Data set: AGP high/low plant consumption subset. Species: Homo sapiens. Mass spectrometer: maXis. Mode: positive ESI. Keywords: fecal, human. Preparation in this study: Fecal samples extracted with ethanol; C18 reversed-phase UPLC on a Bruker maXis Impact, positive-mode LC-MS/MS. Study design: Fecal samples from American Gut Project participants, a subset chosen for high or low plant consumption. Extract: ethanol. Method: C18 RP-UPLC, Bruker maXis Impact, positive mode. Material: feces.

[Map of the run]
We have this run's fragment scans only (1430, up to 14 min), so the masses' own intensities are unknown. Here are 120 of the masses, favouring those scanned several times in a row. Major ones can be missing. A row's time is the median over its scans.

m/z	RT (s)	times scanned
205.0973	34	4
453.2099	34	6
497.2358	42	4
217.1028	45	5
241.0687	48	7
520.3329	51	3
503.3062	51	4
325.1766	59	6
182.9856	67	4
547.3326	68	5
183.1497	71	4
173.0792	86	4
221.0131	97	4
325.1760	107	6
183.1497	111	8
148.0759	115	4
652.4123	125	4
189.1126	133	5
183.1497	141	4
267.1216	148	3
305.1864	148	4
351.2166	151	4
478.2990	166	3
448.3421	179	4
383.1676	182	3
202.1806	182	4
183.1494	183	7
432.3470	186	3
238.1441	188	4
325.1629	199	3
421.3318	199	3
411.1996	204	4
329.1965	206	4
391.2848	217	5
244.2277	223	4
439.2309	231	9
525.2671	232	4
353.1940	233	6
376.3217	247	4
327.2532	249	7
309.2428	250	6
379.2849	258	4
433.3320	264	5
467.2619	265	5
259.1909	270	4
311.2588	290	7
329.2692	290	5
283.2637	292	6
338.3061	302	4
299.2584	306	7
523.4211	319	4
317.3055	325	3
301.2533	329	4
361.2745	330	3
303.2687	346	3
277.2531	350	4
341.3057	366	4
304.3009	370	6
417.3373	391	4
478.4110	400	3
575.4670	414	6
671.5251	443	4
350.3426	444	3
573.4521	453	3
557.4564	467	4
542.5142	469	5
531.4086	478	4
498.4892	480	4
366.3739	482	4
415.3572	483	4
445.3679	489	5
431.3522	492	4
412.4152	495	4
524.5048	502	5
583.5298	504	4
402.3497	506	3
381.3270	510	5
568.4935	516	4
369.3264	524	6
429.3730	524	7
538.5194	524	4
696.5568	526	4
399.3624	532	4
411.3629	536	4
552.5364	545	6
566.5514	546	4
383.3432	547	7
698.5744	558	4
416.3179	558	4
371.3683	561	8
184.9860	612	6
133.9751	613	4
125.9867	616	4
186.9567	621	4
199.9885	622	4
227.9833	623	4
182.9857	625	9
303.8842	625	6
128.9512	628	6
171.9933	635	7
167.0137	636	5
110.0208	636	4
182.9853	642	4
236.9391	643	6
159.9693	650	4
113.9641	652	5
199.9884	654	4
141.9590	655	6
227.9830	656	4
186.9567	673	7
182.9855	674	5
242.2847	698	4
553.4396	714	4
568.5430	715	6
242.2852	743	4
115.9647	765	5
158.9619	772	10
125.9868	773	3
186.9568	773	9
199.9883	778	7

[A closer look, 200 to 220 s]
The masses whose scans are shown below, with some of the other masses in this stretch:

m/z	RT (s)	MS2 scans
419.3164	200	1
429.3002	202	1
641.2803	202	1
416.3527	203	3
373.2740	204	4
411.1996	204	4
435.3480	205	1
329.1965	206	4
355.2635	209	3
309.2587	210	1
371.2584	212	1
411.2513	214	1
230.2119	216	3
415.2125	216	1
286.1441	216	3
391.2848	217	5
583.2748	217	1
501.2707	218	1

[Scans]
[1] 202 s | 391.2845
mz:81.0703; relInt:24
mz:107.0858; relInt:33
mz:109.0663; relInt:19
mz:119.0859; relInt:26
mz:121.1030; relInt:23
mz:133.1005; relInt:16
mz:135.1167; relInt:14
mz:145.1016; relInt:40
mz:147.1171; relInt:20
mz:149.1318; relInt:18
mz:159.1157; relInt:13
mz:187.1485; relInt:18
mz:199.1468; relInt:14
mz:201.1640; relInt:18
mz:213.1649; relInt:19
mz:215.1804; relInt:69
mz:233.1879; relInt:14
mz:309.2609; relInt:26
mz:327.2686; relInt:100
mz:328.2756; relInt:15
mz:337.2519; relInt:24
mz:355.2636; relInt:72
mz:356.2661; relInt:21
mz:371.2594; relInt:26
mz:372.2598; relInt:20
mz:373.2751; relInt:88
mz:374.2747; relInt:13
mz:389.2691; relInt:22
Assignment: Composition C24H39O4+; not identified further. Class: Steroids and steroid derivatives.
Peak formulas, by exact mass:
- 81.0703 C6H9+
- 107.0858 C8H11+
- 119.0859 C9H11+
- 135.1167 C10H15+
- 145.1016 C11H13+
- 147.1171 C11H15+
- 187.1485 C14H19+
- 201.1640 C15H21+
- 213.1649 C16H21+
- 215.1804 C16H23+
- 327.2686 C23H35O+
- 355.2636 C24H35O2+
- 373.2751 C24H37O3+

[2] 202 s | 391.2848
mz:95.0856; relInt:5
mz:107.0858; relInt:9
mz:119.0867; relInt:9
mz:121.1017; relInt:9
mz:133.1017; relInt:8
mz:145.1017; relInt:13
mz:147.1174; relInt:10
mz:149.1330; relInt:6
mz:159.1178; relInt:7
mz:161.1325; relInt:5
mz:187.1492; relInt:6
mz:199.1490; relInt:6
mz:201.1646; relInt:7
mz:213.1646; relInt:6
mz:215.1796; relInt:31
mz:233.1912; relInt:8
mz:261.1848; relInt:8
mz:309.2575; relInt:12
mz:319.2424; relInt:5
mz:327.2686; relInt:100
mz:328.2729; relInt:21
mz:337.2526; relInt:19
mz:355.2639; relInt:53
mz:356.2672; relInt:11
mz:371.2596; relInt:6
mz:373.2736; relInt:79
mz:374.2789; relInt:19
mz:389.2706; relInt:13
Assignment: [M+H]+ of C24H38O4; a weak lead is 12-Ketolithocholic acid, CC(CCC(=O)O)C1CCC2C3CCC4CC(O)CCC4(C)C3CC(=O)C12C or something close to it. Class: Steroids and steroid derivatives.
Ranked candidates for C24H38O4 [M+H]+:
- 0.12 12-Ketolithocholic acid, CC(CCC(=O)O)C1CCC2C3CCC4CC(O)CCC4(C)C3CC(=O)C12C
- 0.08 3beta-Hydroxy-11-oxo-5beta-cholan-24-oic Acid, CC(CCC(=O)O)C1CCC2C3CCC4CC(O)CCC4(C)C3C(=O)CC12C
- 0.04 CC(CCC(=O)O)C1CCC2C3CCC4CCCCC4(C)C3C(=O)C(O)C12C
- 0.04 3a,7k-chenodeoxy-cholic-acid, CC(CCC(=O)O)C1CCC2C3C(=O)CC4CC(O)CCC4(C)C3CCC12C
- 0.72 not listed
Peak formulas, by exact mass:
- 95.0856 C7H11+
- 107.0858 C8H11+
- 119.0867 C9H11+
- 121.1017 C9H13+
- 133.1017 C10H13+
- 145.1017 C11H13+
- 147.1174 C11H15+
- 149.1330 C11H17+
- 159.1178 C12H15+
- 161.1325 C12H17+
- 187.1492 C14H19+
- 199.1490 C15H19+
- 201.1646 C15H21+
- 213.1646 C16H21+
- 215.1796 C16H23+
- 233.1912 C16H25O+
- 319.2424 C24H31+
- 327.2686 C23H35O+
- 355.2639 C24H35O2+

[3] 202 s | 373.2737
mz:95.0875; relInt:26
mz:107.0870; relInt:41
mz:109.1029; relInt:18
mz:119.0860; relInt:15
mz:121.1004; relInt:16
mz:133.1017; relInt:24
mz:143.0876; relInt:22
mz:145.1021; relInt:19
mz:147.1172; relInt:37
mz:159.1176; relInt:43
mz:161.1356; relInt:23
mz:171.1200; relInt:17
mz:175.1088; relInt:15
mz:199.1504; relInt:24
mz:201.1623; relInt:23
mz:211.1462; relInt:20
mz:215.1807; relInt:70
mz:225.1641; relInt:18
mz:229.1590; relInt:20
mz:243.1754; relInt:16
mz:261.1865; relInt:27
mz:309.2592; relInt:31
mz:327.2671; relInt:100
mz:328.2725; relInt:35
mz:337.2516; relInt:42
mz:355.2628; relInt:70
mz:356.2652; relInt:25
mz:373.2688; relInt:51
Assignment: Losses from the precursor: CH2O2 + H2O to 309.2592. By mass alone: 159.1176 C12H15+, 147.1172 C11H15+, 145.1021 C11H13+, 133.1017 C10H13+, 119.0860 C9H11+.

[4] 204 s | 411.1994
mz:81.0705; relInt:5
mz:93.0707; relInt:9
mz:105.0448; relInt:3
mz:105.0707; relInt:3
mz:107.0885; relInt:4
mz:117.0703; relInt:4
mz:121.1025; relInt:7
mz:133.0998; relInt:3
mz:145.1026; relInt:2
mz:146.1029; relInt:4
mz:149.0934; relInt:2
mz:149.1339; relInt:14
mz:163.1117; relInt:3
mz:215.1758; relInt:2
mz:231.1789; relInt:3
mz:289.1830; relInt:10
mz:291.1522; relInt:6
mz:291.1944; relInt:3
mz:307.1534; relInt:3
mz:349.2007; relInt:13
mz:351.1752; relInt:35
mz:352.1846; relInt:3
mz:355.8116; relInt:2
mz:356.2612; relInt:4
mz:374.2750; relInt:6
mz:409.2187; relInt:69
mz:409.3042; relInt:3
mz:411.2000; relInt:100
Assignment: Composition C19H32NaO8+; not identified further. This scan alone may not settle the call.

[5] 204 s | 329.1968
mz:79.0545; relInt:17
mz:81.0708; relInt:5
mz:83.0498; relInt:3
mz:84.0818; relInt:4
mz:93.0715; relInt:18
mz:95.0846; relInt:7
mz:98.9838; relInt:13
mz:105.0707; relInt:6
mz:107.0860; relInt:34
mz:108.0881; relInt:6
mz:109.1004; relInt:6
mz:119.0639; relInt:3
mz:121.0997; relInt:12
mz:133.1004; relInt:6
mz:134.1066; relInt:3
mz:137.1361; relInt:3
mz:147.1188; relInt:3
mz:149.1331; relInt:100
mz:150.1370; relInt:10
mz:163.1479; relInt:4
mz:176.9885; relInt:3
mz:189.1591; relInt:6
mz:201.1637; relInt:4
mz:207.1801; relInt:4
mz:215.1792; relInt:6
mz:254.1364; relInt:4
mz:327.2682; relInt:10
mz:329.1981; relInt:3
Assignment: C17H29O6+; most likely C17H28O6 as [M+H]+. No structure assigned. This scan alone may not settle the call.
Peak formulas, by exact mass:
- 79.0545 C6H7+
- 81.0708 C6H9+
- 105.0707 C8H9+
- 107.0860 C8H11+
- 149.1331 C11H17+
- 163.1479 C12H19+
- 329.1981 C17H29O6+ (precursor)

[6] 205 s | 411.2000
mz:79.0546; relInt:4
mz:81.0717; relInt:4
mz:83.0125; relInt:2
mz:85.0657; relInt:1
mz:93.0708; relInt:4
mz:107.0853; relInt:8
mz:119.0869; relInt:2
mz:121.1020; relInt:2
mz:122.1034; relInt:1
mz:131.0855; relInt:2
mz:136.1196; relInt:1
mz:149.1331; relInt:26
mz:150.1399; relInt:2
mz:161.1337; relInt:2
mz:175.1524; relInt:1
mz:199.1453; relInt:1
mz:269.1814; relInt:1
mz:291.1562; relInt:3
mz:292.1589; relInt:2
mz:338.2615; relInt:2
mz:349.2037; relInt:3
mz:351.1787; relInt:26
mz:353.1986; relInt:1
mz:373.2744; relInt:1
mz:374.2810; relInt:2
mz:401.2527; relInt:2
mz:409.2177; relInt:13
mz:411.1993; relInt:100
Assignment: C19H32NaO8+; most likely C19H32O8 as [M+Na]+. No structure assigned. Class: Carboxylic acids and derivatives.
Peak formulas, by exact mass:
- 79.0546 C6H7+
- 83.0125 C4H3O2+
- 85.0657 C5H9O+
- 93.0708 C7H9+
- 107.0853 C8H11+
- 119.0869 C9H11+
- 121.1020 C9H13+
- 131.0855 C10H11+
- 149.1331 C11H17+
- 161.1337 C12H17+
- 351.1787 C17H28NaO6+
- 411.1993 C19H32NaO8+ (precursor)

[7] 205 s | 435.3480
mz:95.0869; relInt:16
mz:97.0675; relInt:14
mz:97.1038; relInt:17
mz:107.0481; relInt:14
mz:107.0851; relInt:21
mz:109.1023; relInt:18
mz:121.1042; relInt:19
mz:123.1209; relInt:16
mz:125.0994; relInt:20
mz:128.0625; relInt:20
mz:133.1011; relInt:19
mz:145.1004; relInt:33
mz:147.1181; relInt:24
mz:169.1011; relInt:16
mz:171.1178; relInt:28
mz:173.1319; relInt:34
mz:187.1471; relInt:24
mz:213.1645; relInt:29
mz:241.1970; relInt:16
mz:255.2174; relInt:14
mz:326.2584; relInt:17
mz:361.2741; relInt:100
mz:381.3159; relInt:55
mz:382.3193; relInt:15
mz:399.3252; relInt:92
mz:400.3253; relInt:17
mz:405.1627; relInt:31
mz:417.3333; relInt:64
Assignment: Composition C27H47O4+; not identified further.

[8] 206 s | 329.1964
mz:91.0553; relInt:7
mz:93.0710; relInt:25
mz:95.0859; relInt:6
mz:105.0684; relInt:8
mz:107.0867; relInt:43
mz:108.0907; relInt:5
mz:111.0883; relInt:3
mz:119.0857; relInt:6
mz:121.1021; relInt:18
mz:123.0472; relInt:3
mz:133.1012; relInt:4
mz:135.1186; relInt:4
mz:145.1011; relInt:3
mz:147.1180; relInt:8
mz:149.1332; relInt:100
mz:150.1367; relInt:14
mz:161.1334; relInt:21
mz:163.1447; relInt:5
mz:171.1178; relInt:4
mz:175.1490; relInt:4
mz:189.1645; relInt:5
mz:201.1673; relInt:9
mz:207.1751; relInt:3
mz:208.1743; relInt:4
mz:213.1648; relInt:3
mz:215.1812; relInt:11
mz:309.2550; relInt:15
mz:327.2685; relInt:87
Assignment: Ion formula probably C17H29O6+.
Ranked candidates for C17H28O6 [M+H]+:
- 0.10 2-(1-adamantylmethoxy)-6-(hydroxymethyl)oxane-3,4,5-triol, OCC1OC(OCC23CC4CC(CC(C4)C2)C3)C(O)C(O)C1O
- 0.04 C=C(C)C1CC=C(C)C(COC2OC(CO)C(O)C(O)C2O)C1
- 0.04 C=C(C)C1CC=C(CCOC2OC(CO)C(O)C(O)C2O)CC1
- 0.82 not listed
Peak formulas, by exact mass:
- 91.0553 C7H7+
- 93.0710 C7H9+
- 95.0859 C7H11+
- 107.0867 C8H11+
- 119.0857 C9H11+
- 121.1021 C9H13+
- 133.1012 C10H13+
- 147.1180 C11H15+
- 149.1332 C11H17+
- 161.1334 C12H17+
- 189.1645 C14H21+
- 215.1812 C16H23+

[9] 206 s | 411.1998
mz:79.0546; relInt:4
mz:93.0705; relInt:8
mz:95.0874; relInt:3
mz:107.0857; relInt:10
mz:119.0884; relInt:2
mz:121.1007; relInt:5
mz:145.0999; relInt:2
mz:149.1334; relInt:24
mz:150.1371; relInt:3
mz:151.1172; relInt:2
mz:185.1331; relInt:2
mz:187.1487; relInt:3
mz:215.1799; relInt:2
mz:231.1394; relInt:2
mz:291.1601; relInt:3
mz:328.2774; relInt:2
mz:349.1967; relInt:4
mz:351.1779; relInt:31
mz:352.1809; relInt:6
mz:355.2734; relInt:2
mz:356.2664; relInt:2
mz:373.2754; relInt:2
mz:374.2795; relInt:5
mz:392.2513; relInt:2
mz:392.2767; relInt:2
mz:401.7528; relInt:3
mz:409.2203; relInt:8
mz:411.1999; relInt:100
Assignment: C19H32NaO8+; most likely C19H32O8 as [M+Na]+. No structure assigned.

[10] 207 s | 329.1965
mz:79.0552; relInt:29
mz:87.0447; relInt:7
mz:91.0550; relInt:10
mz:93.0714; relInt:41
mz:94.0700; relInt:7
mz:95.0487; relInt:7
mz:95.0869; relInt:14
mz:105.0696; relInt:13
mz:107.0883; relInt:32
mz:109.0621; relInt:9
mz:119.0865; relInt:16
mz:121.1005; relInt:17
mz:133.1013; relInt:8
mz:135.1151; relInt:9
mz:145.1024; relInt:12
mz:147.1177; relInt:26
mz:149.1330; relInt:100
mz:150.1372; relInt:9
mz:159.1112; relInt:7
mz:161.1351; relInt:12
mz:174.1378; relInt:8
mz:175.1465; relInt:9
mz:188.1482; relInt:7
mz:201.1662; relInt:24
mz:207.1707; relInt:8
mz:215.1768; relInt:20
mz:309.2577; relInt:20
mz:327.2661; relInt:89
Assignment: Ion formula probably C17H29O6+.

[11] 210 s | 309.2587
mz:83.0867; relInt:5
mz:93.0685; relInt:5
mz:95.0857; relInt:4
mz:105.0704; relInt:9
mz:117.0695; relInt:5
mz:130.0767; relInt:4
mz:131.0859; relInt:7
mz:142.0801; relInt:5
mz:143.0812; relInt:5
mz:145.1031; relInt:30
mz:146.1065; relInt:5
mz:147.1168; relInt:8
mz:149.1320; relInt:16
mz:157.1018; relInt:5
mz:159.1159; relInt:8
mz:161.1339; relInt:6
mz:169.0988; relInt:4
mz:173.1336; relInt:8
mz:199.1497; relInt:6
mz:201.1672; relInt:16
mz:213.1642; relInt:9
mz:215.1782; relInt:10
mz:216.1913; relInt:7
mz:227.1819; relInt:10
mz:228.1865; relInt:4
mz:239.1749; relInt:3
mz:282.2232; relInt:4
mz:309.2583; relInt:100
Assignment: Ion formula probably C23H33+. Possibly formed in the source.

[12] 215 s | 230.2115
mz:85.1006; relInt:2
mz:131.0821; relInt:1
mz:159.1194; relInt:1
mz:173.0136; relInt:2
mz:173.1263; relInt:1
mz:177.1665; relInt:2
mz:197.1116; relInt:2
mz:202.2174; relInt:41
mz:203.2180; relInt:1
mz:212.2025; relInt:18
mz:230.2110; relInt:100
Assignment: C13H28NO2+; most likely C13H27NO2 as [M+H]+. No structure assigned.
Peak formulas, by exact mass:
- 202.2174 C12H28NO+
- 212.2025 C13H26NO+
- 230.2110 C13H28NO2+ (precursor)

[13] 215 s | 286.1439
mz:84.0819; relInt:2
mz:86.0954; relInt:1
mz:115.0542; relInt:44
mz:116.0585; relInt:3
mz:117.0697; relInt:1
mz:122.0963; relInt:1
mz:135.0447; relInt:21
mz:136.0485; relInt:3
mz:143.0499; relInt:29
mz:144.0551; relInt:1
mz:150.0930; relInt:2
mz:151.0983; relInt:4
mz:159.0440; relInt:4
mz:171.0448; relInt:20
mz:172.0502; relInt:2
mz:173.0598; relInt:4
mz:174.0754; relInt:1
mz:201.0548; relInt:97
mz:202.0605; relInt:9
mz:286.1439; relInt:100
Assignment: Composition C17H20NO3+; not identified further. Class: Benzodioxoles.
Peak formulas, by exact mass:
- 115.0542 C9H7+
- 135.0447 C8H7O2+
- 143.0499 C10H7O+
- 159.0440 C10H7O2+
- 171.0448 C11H7O2+
- 173.0598 C11H9O2+
- 201.0548 C12H9O3+
- 286.1439 C17H20NO3+ (precursor)

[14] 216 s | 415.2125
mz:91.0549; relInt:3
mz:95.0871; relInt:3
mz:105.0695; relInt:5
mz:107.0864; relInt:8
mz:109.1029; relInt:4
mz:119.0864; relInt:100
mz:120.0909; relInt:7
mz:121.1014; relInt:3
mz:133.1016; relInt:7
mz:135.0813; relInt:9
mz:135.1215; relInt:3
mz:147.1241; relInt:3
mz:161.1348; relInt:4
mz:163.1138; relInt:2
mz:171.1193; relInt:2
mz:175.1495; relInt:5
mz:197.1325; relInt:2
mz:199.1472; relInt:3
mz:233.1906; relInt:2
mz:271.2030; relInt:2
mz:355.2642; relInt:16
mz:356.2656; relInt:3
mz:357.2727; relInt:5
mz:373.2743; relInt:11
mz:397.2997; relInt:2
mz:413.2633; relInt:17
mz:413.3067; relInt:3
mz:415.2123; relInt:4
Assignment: Composition C24H31O6+; not identified further.
Peak formulas, by exact mass:
- 105.0695 C8H9+
- 107.0864 C8H11+
- 119.0864 C9H11+
- 133.1016 C10H13+
- 135.0813 C9H11O+
- 175.1495 C13H19+
- 415.2123 C24H31O6+ (precursor)

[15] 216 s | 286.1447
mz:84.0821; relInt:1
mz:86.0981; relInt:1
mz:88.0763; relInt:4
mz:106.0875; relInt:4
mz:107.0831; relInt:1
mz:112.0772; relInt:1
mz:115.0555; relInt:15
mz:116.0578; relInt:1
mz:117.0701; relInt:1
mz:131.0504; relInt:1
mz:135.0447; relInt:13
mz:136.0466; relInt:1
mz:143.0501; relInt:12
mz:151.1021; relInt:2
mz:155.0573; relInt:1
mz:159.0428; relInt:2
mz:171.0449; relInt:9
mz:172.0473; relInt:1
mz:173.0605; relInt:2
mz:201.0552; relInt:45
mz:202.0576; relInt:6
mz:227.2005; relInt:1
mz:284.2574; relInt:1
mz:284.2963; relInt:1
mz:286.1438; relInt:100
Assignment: [M+H]+ of Piperine (C17H19NO3); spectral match. C1CCCCN1C(=O)C=CC=Cc1ccc2c(c1)OCO2. (Alkaloids and derivatives).
Peak formulas, by exact mass:
- 115.0555 C9H7+
- 117.0701 C9H9+
- 131.0504 C9H7O+
- 135.0447 C8H7O2+
- 143.0501 C10H7O+
- 171.0449 C11H7O2+
- 173.0605 C11H9O2+
- 201.0552 C12H9O3+
- 286.1438 C17H20NO3+ (precursor)

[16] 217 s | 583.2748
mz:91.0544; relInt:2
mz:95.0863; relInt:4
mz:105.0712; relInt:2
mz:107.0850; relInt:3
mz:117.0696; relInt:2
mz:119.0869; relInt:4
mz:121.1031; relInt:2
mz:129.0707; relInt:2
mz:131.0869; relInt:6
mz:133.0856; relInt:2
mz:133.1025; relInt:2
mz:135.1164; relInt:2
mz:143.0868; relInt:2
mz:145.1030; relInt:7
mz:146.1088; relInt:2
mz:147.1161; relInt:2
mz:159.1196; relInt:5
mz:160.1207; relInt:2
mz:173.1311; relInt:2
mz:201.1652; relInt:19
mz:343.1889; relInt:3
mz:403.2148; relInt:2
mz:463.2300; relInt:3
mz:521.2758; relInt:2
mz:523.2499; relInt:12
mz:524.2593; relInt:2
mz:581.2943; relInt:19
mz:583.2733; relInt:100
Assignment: By mass alone: 129.0707 C10H9+, 95.0863 C7H11+, 91.0544 C7H7+.

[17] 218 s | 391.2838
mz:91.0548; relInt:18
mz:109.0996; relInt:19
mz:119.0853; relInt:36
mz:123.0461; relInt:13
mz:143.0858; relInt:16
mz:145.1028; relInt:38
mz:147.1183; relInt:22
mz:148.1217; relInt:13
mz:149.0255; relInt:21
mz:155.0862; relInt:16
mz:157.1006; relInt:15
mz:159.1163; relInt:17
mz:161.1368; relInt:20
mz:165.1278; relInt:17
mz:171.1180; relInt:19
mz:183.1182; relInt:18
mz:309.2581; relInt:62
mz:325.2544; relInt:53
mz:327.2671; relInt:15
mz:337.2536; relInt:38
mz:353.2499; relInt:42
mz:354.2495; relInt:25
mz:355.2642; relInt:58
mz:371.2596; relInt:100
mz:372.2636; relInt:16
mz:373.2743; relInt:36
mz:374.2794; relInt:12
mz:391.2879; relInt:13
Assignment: Composition C24H39O4+; not identified further.

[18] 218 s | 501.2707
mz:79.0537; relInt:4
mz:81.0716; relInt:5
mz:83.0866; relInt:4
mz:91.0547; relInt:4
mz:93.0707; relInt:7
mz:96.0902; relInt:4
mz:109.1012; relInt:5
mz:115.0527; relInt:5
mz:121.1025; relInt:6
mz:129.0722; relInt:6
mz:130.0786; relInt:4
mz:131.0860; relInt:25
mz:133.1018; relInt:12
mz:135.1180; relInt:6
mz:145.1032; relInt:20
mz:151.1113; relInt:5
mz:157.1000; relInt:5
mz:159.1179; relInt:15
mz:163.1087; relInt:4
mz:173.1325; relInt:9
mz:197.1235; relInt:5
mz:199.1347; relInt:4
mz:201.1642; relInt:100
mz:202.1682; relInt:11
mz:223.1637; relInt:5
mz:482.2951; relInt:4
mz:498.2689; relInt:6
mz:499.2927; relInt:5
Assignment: C25H41O10+; most likely C25H40O10 as [M+H]+. No structure assigned.
Peak formulas, by exact mass:
- 79.0537 C6H7+
- 83.0866 C6H11+
- 91.0547 C7H7+
- 93.0707 C7H9+
- 109.1012 C8H13+
- 121.1025 C9H13+
- 131.0860 C10H11+
- 133.1018 C10H13+
- 135.1180 C10H15+
- 159.1179 C12H15+
- 173.1325 C13H17+
- 199.1347 C11H19O3+
- 201.1642 C15H21+

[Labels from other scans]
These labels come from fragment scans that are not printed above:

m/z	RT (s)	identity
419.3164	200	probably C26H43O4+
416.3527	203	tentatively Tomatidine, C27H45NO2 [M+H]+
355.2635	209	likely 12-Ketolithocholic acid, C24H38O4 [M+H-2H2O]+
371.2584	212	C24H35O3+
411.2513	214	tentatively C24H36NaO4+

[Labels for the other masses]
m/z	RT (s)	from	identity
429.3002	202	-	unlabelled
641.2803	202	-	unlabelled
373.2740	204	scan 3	unlabelled
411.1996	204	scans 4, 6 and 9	probably C19H32O8 [M+Na]+
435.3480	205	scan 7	probably C27H47O4+
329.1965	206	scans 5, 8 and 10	probably C17H28O6 [M+H]+
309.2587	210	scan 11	tentatively C23H33+
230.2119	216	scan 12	probably C13H27NO2 [M+H]+
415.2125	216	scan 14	C24H31O6+
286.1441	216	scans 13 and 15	putatively Piperine, C17H19NO3 [M+H]+
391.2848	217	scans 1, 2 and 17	tentatively 12-Ketolithocholic acid or an isomer, C24H38O4 [M+H]+
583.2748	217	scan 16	unlabelled
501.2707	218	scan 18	probably C25H40O10 [M+H]+